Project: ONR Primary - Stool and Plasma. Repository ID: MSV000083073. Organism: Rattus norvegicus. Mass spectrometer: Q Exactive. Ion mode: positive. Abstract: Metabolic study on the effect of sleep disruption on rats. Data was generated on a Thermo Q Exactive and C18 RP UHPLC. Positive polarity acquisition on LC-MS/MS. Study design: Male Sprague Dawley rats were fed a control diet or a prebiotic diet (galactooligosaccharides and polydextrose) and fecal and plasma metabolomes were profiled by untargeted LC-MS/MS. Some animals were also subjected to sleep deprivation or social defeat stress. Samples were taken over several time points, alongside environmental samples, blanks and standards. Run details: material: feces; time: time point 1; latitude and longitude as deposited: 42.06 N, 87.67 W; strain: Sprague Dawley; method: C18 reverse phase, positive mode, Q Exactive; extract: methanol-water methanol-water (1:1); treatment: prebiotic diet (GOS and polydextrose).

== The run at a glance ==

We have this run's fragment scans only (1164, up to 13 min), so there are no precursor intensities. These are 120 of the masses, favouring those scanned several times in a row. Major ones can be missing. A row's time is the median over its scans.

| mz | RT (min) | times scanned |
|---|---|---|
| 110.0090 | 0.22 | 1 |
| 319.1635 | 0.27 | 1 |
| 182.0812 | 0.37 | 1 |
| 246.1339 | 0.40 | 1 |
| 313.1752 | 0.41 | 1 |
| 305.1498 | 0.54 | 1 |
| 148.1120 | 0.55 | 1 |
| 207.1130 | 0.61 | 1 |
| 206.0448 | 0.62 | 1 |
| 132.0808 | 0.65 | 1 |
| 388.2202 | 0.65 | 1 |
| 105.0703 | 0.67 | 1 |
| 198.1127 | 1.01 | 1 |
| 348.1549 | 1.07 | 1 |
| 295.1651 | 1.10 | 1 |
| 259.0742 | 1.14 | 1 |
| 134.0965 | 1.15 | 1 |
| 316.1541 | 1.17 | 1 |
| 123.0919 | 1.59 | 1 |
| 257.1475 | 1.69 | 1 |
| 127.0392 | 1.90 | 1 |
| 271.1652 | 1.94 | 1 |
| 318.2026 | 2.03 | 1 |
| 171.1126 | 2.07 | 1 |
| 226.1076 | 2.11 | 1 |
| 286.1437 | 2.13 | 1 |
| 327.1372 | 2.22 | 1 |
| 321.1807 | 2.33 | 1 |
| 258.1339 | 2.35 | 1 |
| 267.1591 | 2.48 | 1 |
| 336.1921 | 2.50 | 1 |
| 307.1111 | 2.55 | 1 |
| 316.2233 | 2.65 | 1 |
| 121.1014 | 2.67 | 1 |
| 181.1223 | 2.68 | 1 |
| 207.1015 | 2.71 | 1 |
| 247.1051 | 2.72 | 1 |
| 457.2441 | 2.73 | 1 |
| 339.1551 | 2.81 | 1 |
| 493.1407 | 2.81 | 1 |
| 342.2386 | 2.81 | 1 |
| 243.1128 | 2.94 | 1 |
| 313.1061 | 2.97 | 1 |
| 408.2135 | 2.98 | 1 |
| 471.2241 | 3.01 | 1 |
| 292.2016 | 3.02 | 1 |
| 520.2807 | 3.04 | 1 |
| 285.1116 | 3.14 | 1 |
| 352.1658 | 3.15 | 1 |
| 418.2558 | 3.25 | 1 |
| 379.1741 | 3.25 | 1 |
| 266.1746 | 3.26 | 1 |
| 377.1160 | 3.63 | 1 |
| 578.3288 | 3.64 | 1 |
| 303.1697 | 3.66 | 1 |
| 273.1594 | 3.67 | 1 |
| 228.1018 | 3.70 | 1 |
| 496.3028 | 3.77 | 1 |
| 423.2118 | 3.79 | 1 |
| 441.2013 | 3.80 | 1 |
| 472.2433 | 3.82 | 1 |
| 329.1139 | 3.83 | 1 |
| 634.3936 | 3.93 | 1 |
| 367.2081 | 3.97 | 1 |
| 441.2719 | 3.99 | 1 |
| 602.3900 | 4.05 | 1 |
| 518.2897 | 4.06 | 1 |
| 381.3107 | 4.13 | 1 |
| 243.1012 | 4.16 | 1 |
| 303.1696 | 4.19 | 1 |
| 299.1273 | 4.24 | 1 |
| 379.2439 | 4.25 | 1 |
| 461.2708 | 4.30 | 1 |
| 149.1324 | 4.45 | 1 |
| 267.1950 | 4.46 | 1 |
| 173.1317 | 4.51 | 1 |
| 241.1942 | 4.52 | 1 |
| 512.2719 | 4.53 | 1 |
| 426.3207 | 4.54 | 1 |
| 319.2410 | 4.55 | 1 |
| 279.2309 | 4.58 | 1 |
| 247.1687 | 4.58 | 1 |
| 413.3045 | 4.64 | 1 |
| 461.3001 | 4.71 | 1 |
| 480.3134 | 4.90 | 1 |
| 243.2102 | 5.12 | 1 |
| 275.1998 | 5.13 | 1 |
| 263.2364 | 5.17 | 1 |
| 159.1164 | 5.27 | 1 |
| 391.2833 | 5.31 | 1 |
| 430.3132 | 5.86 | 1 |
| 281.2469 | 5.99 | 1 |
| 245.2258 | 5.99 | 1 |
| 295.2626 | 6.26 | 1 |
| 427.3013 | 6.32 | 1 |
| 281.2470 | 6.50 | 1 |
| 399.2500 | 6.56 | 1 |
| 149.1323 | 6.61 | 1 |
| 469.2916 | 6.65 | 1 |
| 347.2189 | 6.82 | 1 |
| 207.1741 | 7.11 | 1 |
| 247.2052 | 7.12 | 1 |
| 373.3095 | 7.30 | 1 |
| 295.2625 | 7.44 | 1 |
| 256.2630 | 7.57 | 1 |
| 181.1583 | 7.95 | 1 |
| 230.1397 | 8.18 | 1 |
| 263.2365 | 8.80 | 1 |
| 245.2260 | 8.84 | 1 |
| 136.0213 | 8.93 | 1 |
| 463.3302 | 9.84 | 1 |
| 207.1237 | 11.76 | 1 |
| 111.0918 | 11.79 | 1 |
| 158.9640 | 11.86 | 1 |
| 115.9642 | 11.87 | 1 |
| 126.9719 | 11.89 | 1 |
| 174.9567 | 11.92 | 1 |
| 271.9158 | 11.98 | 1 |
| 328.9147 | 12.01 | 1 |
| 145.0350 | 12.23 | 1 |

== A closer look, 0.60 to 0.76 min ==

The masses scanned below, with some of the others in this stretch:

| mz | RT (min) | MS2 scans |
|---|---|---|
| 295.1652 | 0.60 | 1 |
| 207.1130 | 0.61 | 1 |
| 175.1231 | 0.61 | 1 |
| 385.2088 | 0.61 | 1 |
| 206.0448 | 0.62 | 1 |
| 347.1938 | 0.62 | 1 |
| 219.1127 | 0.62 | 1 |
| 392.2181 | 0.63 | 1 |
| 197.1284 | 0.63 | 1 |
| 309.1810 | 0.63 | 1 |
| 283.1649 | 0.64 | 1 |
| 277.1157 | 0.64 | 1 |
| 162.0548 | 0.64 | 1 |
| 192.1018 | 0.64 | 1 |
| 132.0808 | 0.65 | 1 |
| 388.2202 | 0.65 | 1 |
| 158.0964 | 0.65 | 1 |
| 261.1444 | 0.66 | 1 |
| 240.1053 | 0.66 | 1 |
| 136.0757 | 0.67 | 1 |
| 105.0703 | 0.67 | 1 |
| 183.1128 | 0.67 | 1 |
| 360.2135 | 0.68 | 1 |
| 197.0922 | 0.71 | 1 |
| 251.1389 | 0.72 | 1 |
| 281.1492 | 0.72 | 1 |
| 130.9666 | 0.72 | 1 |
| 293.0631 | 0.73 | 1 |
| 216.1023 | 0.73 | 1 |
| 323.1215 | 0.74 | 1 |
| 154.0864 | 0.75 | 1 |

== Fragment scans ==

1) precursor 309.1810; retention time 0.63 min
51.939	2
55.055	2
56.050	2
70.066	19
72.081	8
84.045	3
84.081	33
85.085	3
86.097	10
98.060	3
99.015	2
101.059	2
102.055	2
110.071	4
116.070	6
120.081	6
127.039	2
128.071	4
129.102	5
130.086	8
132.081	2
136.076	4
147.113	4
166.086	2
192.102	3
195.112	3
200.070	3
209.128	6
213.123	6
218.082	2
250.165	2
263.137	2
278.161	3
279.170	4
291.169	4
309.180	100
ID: The ion is C16H25N2O4+.
Peak assignments:
- 55.055 = C4H7+
- 56.050 = C3H6N+
- 70.066 = C4H8N+
- 72.081 = C4H10N+
- 84.045 = C4H6NO+
- 84.081 = C5H10N+
- 86.097 = C5H12N+
- 98.060 = C5H8NO+
- 101.059 = C5H9O2+
- 102.055 = C4H8NO2+
- 116.070 = C5H10NO2+ (C11H15NO2 lost)
- 120.081 = C8H10N+ (C8H15NO4 lost)
- 127.039 = C6H7O3+ (C10H18N2O lost)
- 128.071 = C6H10NO2+ (C10H15NO2 lost)
- 129.102 = C6H13N2O+ (C10H12O3 lost)
- 130.086 = C6H12NO2+ (C10H13NO2 lost)
- 132.081 = C9H10N+ (C7H15NO4 lost)
- 136.076 = C8H10NO+ (C8H15NO3 lost)
- 147.113 = C6H15N2O2+ (C10H10O2 lost)
- 166.086 = C9H12NO2+ (C7H13NO2 lost)
- 192.102 = C11H14NO2+ (C5H11NO2 lost)
- 209.128 = C11H17N2O2+ (C5H8O2 lost)
- 213.123 = C10H17N2O3+ (C6H8O lost)
- 279.170 = C15H23N2O3+ (CH2O lost)
- 309.180 = C16H25N2O4+ precursor

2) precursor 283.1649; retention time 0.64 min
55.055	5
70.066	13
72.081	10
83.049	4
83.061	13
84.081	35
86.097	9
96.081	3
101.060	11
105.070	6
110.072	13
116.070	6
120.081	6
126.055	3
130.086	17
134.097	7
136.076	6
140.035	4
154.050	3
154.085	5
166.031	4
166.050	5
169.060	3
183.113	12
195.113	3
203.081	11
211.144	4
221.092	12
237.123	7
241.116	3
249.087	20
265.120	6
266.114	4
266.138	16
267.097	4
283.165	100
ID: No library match. No confident formula. Mass differences fit C2H6O to 237.123. Fragments with one fitting formula: 154.050 C7H8NO3+, 140.035 C6H6NO3+, 136.076 C8H10NO+, 134.097 C9H12N+, 130.086 C6H12NO2+, 120.081 C8H10N+, 116.070 C5H10NO2+, 110.072 C5H8N3+, 105.070 C8H9+, 101.060 C5H9O2+, 96.081 C6H10N+, 86.097 C5H12N+, 84.081 C5H10N+, 83.061 C4H7N2+, 83.049 C5H7O+, 72.081 C4H10N+, 70.066 C4H8N+. Commonly read as 136.076 (tyrosine immonium), 120.081 (phenylalanine immonium), 110.072 (histidine immonium), though other structures fit.

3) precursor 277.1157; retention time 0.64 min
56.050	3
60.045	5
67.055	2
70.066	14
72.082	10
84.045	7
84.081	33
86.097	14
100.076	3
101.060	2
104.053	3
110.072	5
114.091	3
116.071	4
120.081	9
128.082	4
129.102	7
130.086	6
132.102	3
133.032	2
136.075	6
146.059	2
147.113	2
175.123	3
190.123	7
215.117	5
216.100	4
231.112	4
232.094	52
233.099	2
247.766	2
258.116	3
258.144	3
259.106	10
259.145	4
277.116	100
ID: Likely formula C12H18N2O4 ([M+Na]+, ion C12H18N2NaO4+). Class: Carboxylic acids and derivatives. This scan alone may not settle the call.
Peak assignments:
- 56.050 = C3H6N+
- 60.045 = C2H6NO+
- 67.055 = C5H7+
- 70.066 = C4H8N+
- 72.082 = C4H10N+
- 84.045 = C4H6NO+ (C8H12NNaO3 lost)
- 84.081 = C5H10N+ (C7H8NNaO4 lost)
- 86.097 = C5H12N+ (C7H6NNaO4 lost)
- 100.076 = C5H10NO+ (C7H8NNaO3 lost)
- 101.060 = C5H9O2+ (C7H9N2NaO2 lost)
- 114.091 = C6H12NO+ (C6H6NNaO3 lost)
- 116.071 = C5H10NO2+ (C7H8NNaO2 lost)
- 120.081 = C8H10N+ (C4H8NNaO4 lost)
- 129.102 = C6H13N2O+ (C6H5NaO3 lost)
- 130.086 = C6H12NO2+ (C6H6NNaO2 lost)
- 132.102 = C6H14NO2+ (C6H4NNaO2 lost)
- 136.075 = C8H10NO+ (C4H8NNaO3 lost)
- 146.059 = C9H8NO+
- 147.113 = C6H15N2O2+ (C6H3NaO2 lost)
- 175.123 = C11H15N2+ (CH3NaO4 lost)
- 190.123 = C12H16NO+ (H2NNaO3 lost)
- 216.100 = C11H15NNaO2+ (CH3NO2 lost)
- 232.094 = C11H15NNaO3+ (CH3NO lost)
- 259.106 = C12H16N2NaO3+ (H2O lost)
- 277.116 = C12H18N2NaO4+ precursor

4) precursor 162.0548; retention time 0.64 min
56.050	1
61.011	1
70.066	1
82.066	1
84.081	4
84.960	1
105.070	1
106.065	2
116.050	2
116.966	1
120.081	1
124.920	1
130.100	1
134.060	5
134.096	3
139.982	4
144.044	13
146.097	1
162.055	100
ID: Likely formula C9H7NO2 ([M+H]+, ion C9H8NO2+).
Peak assignments:
- 106.065 = C7H8N+ (C2O2 lost)
- 116.050 = C8H6N+ (CH2O2 lost)
- 134.060 = C8H8NO+ (CO lost)
- 144.044 = C9H6NO+ (H2O lost)
- 162.055 = C9H8NO2+ precursor

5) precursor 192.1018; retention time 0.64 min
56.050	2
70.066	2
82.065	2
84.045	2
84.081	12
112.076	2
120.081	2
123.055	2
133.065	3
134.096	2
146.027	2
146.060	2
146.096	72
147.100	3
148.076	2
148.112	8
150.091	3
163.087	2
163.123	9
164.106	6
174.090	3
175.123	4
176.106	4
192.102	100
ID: The ion is C11H14NO2+.
Peak assignments:
- 84.081 = C5H10N+ (C6H4O2 lost)
- 133.065 = C9H9O+ (C2H5NO lost)
- 146.096 = C10H12N+ (CH2O2 lost)
- 148.112 = C10H14N+ (CO2 lost)
- 164.106 = C10H14NO+ (CO lost)
- 192.102 = C11H14NO2+ precursor

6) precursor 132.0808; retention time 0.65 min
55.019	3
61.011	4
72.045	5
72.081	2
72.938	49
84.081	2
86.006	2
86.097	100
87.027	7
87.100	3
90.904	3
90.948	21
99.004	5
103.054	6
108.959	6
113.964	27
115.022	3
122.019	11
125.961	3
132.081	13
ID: Best ion formula, uncertain: C9H10N+. Much of the strong signal is not assigned to this ion.

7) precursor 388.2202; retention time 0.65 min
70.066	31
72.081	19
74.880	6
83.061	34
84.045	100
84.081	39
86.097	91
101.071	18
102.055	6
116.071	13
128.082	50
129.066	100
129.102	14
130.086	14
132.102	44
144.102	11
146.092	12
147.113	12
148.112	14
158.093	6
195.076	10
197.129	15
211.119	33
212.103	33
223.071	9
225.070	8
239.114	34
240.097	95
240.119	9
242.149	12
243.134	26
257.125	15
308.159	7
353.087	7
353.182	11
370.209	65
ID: Tentatively Gln-Gln-Leu, CC(C)CC(NC(=O)C(CCC(N)=O)NC(=O)C(N)CCC(N)=O)C(=O)O or a related isomer (C16H29N5O6, [M+H]+). Class: Polypeptides.
Peak assignments:
- 70.066 = C4H8N+
- 72.081 = C4H10N+
- 83.061 = C4H7N2+
- 84.045 = C4H6NO+
- 84.081 = C5H10N+
- 86.097 = C5H12N+
- 101.071 = C4H9N2O+
- 102.055 = C4H8NO2+
- 116.071 = C5H10NO2+
- 128.082 = C5H10N3O+
- 129.066 = C5H9N2O2+
- 129.102 = C6H13N2O+
- 132.102 = C6H14NO2+
- 144.102 = C7H14NO2+
- 146.092 = C5H12N3O2+
- 147.113 = C6H15N2O2+
- 148.112 = C10H14N+
- 158.093 = C6H12N3O2+
- 195.076 = C9H11N2O3+ (C7H19N3O3 lost)
- 197.129 = C10H17N2O2+ (C6H13N3O4 lost)
- 211.119 = C9H15N4O2+ (C7H15NO4 lost)
- 212.103 = C9H14N3O3+ (C7H16N2O3 lost)
- 239.114 = C10H15N4O3+ (C6H15NO3 lost)
- 240.097 = C10H14N3O4+ (C6H16N2O2 lost)
- 243.134 = C11H19N2O4+ (C5H11N3O2 lost)
- 257.125 = C10H17N4O4+ (C6H13NO2 lost)
- 353.182 = C16H25N4O5+ (H2O + NH3 lost)
- 370.209 = C16H28N5O5+ (H2O lost)
Structure candidates for C16H29N5O6 [M+H]+, most likely first:
- Gln-Gln-Leu, CC(C)CC(NC(=O)C(CCC(N)=O)NC(=O)C(N)CCC(N)=O)C(=O)O (0.43)
- Gln-Gln-Ile, CCC(C)C(NC(=O)C(CCC(N)=O)NC(=O)C(N)CCC(N)=O)C(=O)O (0.10)
- something else (0.47)

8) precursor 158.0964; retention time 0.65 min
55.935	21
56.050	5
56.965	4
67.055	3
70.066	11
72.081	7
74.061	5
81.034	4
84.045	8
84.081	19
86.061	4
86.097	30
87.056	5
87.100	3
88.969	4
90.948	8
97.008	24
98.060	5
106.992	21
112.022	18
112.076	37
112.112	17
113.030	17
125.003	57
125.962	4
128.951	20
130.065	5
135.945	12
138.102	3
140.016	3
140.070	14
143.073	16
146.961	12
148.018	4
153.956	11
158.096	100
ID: Best ion formula, uncertain: C11H12N+. This ion alone may not settle the call.

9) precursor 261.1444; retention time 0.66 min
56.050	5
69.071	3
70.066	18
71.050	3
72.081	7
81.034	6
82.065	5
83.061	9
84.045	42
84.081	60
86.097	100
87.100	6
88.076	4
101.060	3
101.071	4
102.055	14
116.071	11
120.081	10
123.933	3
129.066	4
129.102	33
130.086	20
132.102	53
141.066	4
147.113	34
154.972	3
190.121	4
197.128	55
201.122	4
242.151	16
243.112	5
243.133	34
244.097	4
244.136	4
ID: Likely formula C11H20N2O5 ([M+H]+, ion C11H21N2O5+). Class: Carboxylic acids and derivatives.
Peak assignments:
- 56.050 = C3H6N+
- 70.066 = C4H8N+ (C7H13NO5 lost)
- 72.081 = C4H10N+ (C7H11NO5 lost)
- 81.034 = C5H5O+ (C6H16N2O4 lost)
- 82.065 = C5H8N+ (C6H13NO5 lost)
- 83.061 = C4H7N2+ (C7H14O5 lost)
- 84.045 = C4H6NO+ (C7H15NO4 lost)
- 84.081 = C5H10N+ (C6H11NO5 lost)
- 86.097 = C5H12N+ (C6H9NO5 lost)
- 102.055 = C4H8NO2+ (C7H13NO3 lost)
- 116.071 = C5H10NO2+ (C6H11NO3 lost)
- 120.081 = C8H10N+
- 129.102 = C6H13N2O+ (C5H8O4 lost)
- 130.086 = C6H12NO2+ (C5H9NO3 lost)
- 132.102 = C6H14NO2+ (C5H7NO3 lost)
- 141.066 = C6H9N2O2+ (C5H12O3 lost)
- 147.113 = C6H15N2O2+ (C5H6O3 lost)
- 197.128 = C10H17N2O2+ (CH2O2 + H2O lost)
Structure candidates for C11H20N2O5 [M+H]+, most likely first:
- Glu-Leu, CC(C)CC(NC(=O)C(N)CCC(=O)O)C(=O)O (0.19)
- glutamylisoleucine, CCC(C)C(NC(=O)C(N)CCC(=O)O)C(=O)O (0.10)
- something else (0.71)

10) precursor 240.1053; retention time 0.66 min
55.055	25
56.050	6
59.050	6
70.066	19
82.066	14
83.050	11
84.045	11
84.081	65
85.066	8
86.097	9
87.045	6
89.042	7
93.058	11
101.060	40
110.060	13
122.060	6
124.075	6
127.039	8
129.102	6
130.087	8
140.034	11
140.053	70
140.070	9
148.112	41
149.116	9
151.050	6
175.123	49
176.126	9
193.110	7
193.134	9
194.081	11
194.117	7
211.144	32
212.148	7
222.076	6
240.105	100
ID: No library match. No confident formula. Fragments with one fitting formula: 148.112 C10H14N+, 130.087 C6H12NO2+, 110.060 C6H8NO+, 101.060 C5H9O2+, 87.045 C4H7O2+, 86.097 C5H12N+, 84.081 C5H10N+, 84.045 C4H6NO+, 83.050 C5H7O+, 82.066 C5H8N+, 70.066 C4H8N+. Commonly read as 84.081 (lysine or pipecolate immonium), 70.066 (proline immonium), though other structures fit.

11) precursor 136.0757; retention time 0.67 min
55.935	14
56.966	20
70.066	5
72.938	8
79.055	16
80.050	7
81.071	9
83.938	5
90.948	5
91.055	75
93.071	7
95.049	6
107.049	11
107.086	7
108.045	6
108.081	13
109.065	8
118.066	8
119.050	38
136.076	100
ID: The ion is C8H10NO+.
Peak assignments:
- 70.066 = C4H8N+ (C4H2O lost)
- 79.055 = C6H7+ (C2H3NO lost)
- 80.050 = C5H6N+ (C3H4O lost)
- 81.071 = C6H9+ (C2HNO lost)
- 91.055 = C7H7+ (CH3NO lost)
- 93.071 = C7H9+ (HNCO lost)
- 95.049 = C6H7O+ (C2H3N lost)
- 107.049 = C7H7O+ (CH3N lost)
- 108.045 = C6H6NO+ (C2H4 lost)
- 108.081 = C7H10N+ (CO lost)
- 109.065 = C7H9O+ (HCN lost)
- 118.066 = C8H8N+ (H2O lost)
- 119.050 = C8H7O+ (NH3 lost)
- 136.076 = C8H10NO+ precursor

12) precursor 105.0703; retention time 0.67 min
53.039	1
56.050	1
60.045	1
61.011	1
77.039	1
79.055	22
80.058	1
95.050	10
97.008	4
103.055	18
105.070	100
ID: The ion is C8H9+.

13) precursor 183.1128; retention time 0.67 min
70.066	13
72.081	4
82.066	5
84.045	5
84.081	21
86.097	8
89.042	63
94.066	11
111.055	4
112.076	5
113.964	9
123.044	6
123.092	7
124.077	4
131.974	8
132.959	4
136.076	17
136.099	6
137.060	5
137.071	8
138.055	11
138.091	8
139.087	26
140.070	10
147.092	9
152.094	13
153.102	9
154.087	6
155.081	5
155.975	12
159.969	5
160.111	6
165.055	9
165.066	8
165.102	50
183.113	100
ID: The ion is C9H15N2O2+. This scan alone may not settle the call.
Peak assignments:
- 70.066 = C4H8N+ (C5H7NO2 lost)
- 72.081 = C4H10N+ (C5H5NO2 lost)
- 82.066 = C5H8N+ (C4H7NO2 lost)
- 84.045 = C4H6NO+ (C5H9NO lost)
- 84.081 = C5H10N+ (C4H5NO2 lost)
- 86.097 = C5H12N+ (C4H3NO2 lost)
- 94.066 = C6H8N+ (C3H7NO2 lost)
- 111.055 = C5H7N2O+ (C4H8O lost)
- 112.076 = C6H10NO+ (C3H5NO lost)
- 123.044 = C7H7O2+ (C2H8N2 lost)
- 123.092 = C7H11N2+ (C2H4O2 lost)
- 124.077 = C7H10NO+ (C2H5NO lost)
- 136.076 = C8H10NO+ (CH5NO lost)
- 136.099 = C8H12N2+•
- 137.060 = C8H9O2+ (CH6N2 lost)
- 137.071 = C7H9N2O+ (C2H6O lost)
- 138.055 = C7H8NO2+ (C2H7N lost)
- 138.091 = C8H12NO+ (CH3NO lost)
- 139.087 = C7H11N2O+ (C2H4O lost)
- 140.070 = C7H10NO2+ (C2H5N lost)
- 147.092 = C9H11N2+ (2 H2O lost)
- 152.094 = C8H12N2O+•
- 153.102 = C8H13N2O+ (CH2O lost)
- 154.087 = C8H12NO2+ (CH3N lost)
- 155.081 = C7H11N2O2+ (C2H4 lost)
- 165.102 = C9H13N2O+ (H2O lost)
- 183.113 = C9H15N2O2+ precursor

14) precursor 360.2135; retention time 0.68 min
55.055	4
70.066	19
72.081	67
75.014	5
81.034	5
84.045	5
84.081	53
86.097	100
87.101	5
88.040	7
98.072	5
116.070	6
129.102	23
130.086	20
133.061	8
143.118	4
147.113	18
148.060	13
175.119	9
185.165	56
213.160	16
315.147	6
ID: Likely formula C16H29N3O6 ([M+H]+, ion C16H30N3O6+).
Peak assignments:
- 70.066 = C4H8N+
- 72.081 = C4H10N+
- 81.034 = C5H5O+
- 84.045 = C4H6NO+
- 84.081 = C5H10N+
- 86.097 = C5H12N+
- 88.040 = C3H6NO2+
- 98.072 = C4H8N3+
- 116.070 = C5H10NO2+
- 129.102 = C6H13N2O+
- 130.086 = C6H12NO2+
- 133.061 = C4H9N2O3+
- 143.118 = C7H15N2O+
- 147.113 = C6H15N2O2+
- 148.060 = C5H10NO4+
- 185.165 = C10H21N2O+ (C6H9NO5 lost)
- 213.160 = C11H21N2O2+ (C5H9NO4 lost)

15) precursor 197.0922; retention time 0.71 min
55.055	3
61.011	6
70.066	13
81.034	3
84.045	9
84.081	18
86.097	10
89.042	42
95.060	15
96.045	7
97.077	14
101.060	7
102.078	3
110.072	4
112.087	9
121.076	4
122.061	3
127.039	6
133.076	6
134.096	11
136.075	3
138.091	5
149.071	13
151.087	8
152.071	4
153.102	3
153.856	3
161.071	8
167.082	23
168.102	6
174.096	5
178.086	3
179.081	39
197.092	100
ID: Best ion formula, uncertain: C9H13N2O3+.
Peak assignments:
- 55.055 = C4H7+ (C5H6N2O3 lost)
- 70.066 = C4H8N+ (C5H5NO3 lost)
- 81.034 = C5H5O+ (C4H8N2O2 lost)
- 84.045 = C4H6NO+ (C5H7NO2 lost)
- 84.081 = C5H10N+ (C4H3NO3 lost)
- 95.060 = C5H7N2+ (C4H6O3 lost)
- 96.045 = C5H6NO+ (C4H7NO2 lost)
- 97.077 = C5H9N2+ (C4H4O3 lost)
- 101.060 = C5H9O2+ (C4H4N2O lost)
- 121.076 = C7H9N2+ (C2H4O3 lost)
- 122.061 = C7H8NO+ (C2H5NO2 lost)
- 127.039 = C6H7O3+ (C3H6N2 lost)
- 133.076 = C8H9N2+ (CH2O2 + H2O lost)
- 136.075 = C8H10NO+ (CH3NO2 lost)
- 138.091 = C8H12NO+ (CHNO2 lost)
- 149.071 = C8H9N2O+ (CH4O2 lost)
- 151.087 = C8H11N2O+ (CH2O2 lost)
- 152.071 = C8H10NO2+ (CH3NO lost)
- 153.102 = C8H13N2O+ (CO2 lost)
- 161.071 = C9H9N2O+ (2 H2O lost)
- 167.082 = C8H11N2O2+ (CH2O lost)
- 179.081 = C9H11N2O2+ (H2O lost)
- 197.092 = C9H13N2O3+ precursor

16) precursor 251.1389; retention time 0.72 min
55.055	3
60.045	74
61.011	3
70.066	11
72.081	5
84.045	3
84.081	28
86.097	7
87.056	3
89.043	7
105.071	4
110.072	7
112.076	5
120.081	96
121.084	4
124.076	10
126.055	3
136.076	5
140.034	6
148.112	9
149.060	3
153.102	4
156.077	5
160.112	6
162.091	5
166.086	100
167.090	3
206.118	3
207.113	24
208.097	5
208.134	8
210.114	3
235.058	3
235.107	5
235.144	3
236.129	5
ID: Likely formula C13H18N2O3 ([M+H]+, ion C13H19N2O3+). Class: Carboxylic acids and derivatives.
Peak assignments:
- 60.045 = C2H6NO+ (C11H13NO2 lost)
- 70.066 = C4H8N+ (C9H11NO3 lost)
- 72.081 = C4H10N+ (C9H9NO3 lost)
- 84.081 = C5H10N+ (C8H9NO3 lost)
- 86.097 = C5H12N+ (C8H7NO3 lost)
- 112.076 = C6H10NO+ (C7H9NO2 lost)
- 120.081 = C8H10N+ (C5H9NO3 lost)
- 124.076 = C7H10NO+ (C6H9NO2 lost)
- 136.076 = C8H10NO+ (C5H9NO2 lost)
- 140.034 = C6H6NO3+ (C7H13N lost)
- 148.112 = C10H14N+ (C3H5NO3 lost)
- 153.102 = C8H13N2O+ (C5H6O2 lost)
- 160.112 = C11H14N+ (C2H5NO3 lost)
- 162.091 = C10H12NO+ (C3H7NO2 lost)
- 166.086 = C9H12NO2+ (C4H7NO lost)
- 207.113 = C11H15N2O2+ (C2H4O lost)
- 208.097 = C11H14NO3+ (C2H5N lost)
- 208.134 = C12H18NO2+ (HNCO lost)

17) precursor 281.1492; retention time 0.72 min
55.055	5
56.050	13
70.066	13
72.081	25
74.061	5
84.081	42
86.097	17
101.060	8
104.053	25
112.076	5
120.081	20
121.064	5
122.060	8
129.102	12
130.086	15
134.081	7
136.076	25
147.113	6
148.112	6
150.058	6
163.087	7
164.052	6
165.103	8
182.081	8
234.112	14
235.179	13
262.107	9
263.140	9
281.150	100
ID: Best ion formula, uncertain: C14H21N2O4+.
Peak assignments:
- 55.055 = C4H7+
- 56.050 = C3H6N+
- 70.066 = C4H8N+
- 72.081 = C4H10N+
- 74.061 = C3H8NO+
- 84.081 = C5H10N+ (C9H11NO4 lost)
- 86.097 = C5H12N+ (C9H9NO4 lost)
- 101.060 = C5H9O2+ (C9H12N2O2 lost)
- 112.076 = C6H10NO+ (C8H11NO3 lost)
- 120.081 = C8H10N+ (C6H11NO4 lost)
- 121.064 = C8H9O+ (C6H12N2O3 lost)
- 122.060 = C7H8NO+ (C7H13NO3 lost)
- 129.102 = C6H13N2O+ (C8H8O3 lost)
- 130.086 = C6H12NO2+ (C8H9NO2 lost)
- 134.081 = C5H12NO3+ (C9H9NO lost)
- 136.076 = C8H10NO+ (C6H11NO3 lost)
- 147.113 = C6H15N2O2+ (C8H6O2 lost)
- 148.112 = C10H14N+ (C4H7NO4 lost)
- 163.087 = C9H11N2O+ (C5H10O3 lost)
- 165.103 = C9H13N2O+ (C5H8O3 lost)
- 182.081 = C9H12NO3+ (C5H9NO lost)
- 234.112 = C13H16NO3+ (CH5NO lost)
- 263.140 = C14H19N2O3+ (H2O lost)
- 281.150 = C14H21N2O4+ precursor

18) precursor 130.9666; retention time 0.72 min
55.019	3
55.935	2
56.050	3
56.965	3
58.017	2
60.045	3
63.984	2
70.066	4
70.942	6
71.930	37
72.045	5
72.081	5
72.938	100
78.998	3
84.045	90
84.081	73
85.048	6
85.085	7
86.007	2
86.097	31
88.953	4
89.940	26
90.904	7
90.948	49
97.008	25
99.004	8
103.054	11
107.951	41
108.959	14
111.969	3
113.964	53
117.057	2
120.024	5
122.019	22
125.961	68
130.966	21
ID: Likely inorganic or metal-containing ion.

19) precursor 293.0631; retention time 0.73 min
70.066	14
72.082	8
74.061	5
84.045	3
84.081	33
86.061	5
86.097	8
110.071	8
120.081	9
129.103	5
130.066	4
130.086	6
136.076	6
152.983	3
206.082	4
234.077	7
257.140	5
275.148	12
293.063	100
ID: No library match. No confident formula. Fragments with one fitting formula: 130.086 C6H12NO2+, 130.066 C9H8N+, 110.071 C5H8N3+, 86.097 C5H12N+, 86.061 C4H8NO+, 84.081 C5H10N+, 84.045 C4H6NO+, 70.066 C4H8N+. Commonly read as 110.071 (histidine immonium), 86.097 (leucine or isoleucine immonium), 84.081 (lysine or pipecolate immonium), though other structures fit.

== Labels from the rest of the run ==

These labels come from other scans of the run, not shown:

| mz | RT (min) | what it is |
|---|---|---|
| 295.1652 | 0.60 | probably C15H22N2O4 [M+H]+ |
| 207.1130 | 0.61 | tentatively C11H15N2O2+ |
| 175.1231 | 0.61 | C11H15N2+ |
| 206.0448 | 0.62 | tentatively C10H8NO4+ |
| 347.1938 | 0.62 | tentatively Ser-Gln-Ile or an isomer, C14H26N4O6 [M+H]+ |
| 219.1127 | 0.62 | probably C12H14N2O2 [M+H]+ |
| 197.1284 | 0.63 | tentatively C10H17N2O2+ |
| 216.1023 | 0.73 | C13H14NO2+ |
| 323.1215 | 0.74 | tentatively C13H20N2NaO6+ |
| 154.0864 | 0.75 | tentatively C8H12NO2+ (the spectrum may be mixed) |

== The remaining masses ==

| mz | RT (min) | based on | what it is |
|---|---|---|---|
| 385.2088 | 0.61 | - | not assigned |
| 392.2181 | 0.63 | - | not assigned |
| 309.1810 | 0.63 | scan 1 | C16H25N2O4+ |
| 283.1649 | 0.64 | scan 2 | not assigned |
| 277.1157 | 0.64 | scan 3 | probably C12H18N2O4 [M+Na]+ |
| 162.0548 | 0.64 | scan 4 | probably C9H7NO2 [M+H]+ |
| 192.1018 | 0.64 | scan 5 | C11H14NO2+ |
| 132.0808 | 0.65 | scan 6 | tentatively C9H10N+ (the spectrum may be mixed) |
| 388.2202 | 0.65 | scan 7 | tentatively Gln-Gln-Leu or an isomer, C16H29N5O6 [M+H]+ |
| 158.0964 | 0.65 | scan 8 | tentatively C11H12N+ |
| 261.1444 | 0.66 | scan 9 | probably C11H20N2O5 [M+H]+ |
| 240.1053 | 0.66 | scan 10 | not assigned |
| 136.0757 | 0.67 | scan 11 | C8H10NO+ |
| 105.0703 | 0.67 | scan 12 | probably C8H9+ |
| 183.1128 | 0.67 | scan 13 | probably C9H15N2O2+ |
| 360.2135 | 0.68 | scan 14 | probably C16H29N3O6 [M+H]+ |
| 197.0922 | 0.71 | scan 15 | tentatively C9H13N2O3+ |
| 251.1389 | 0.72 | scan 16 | probably C13H18N2O3 [M+H]+ |
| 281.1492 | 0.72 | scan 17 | tentatively C14H21N2O4+ |
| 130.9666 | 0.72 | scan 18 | probably an inorganic or metal-containing ion |
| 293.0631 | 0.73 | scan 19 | not assigned |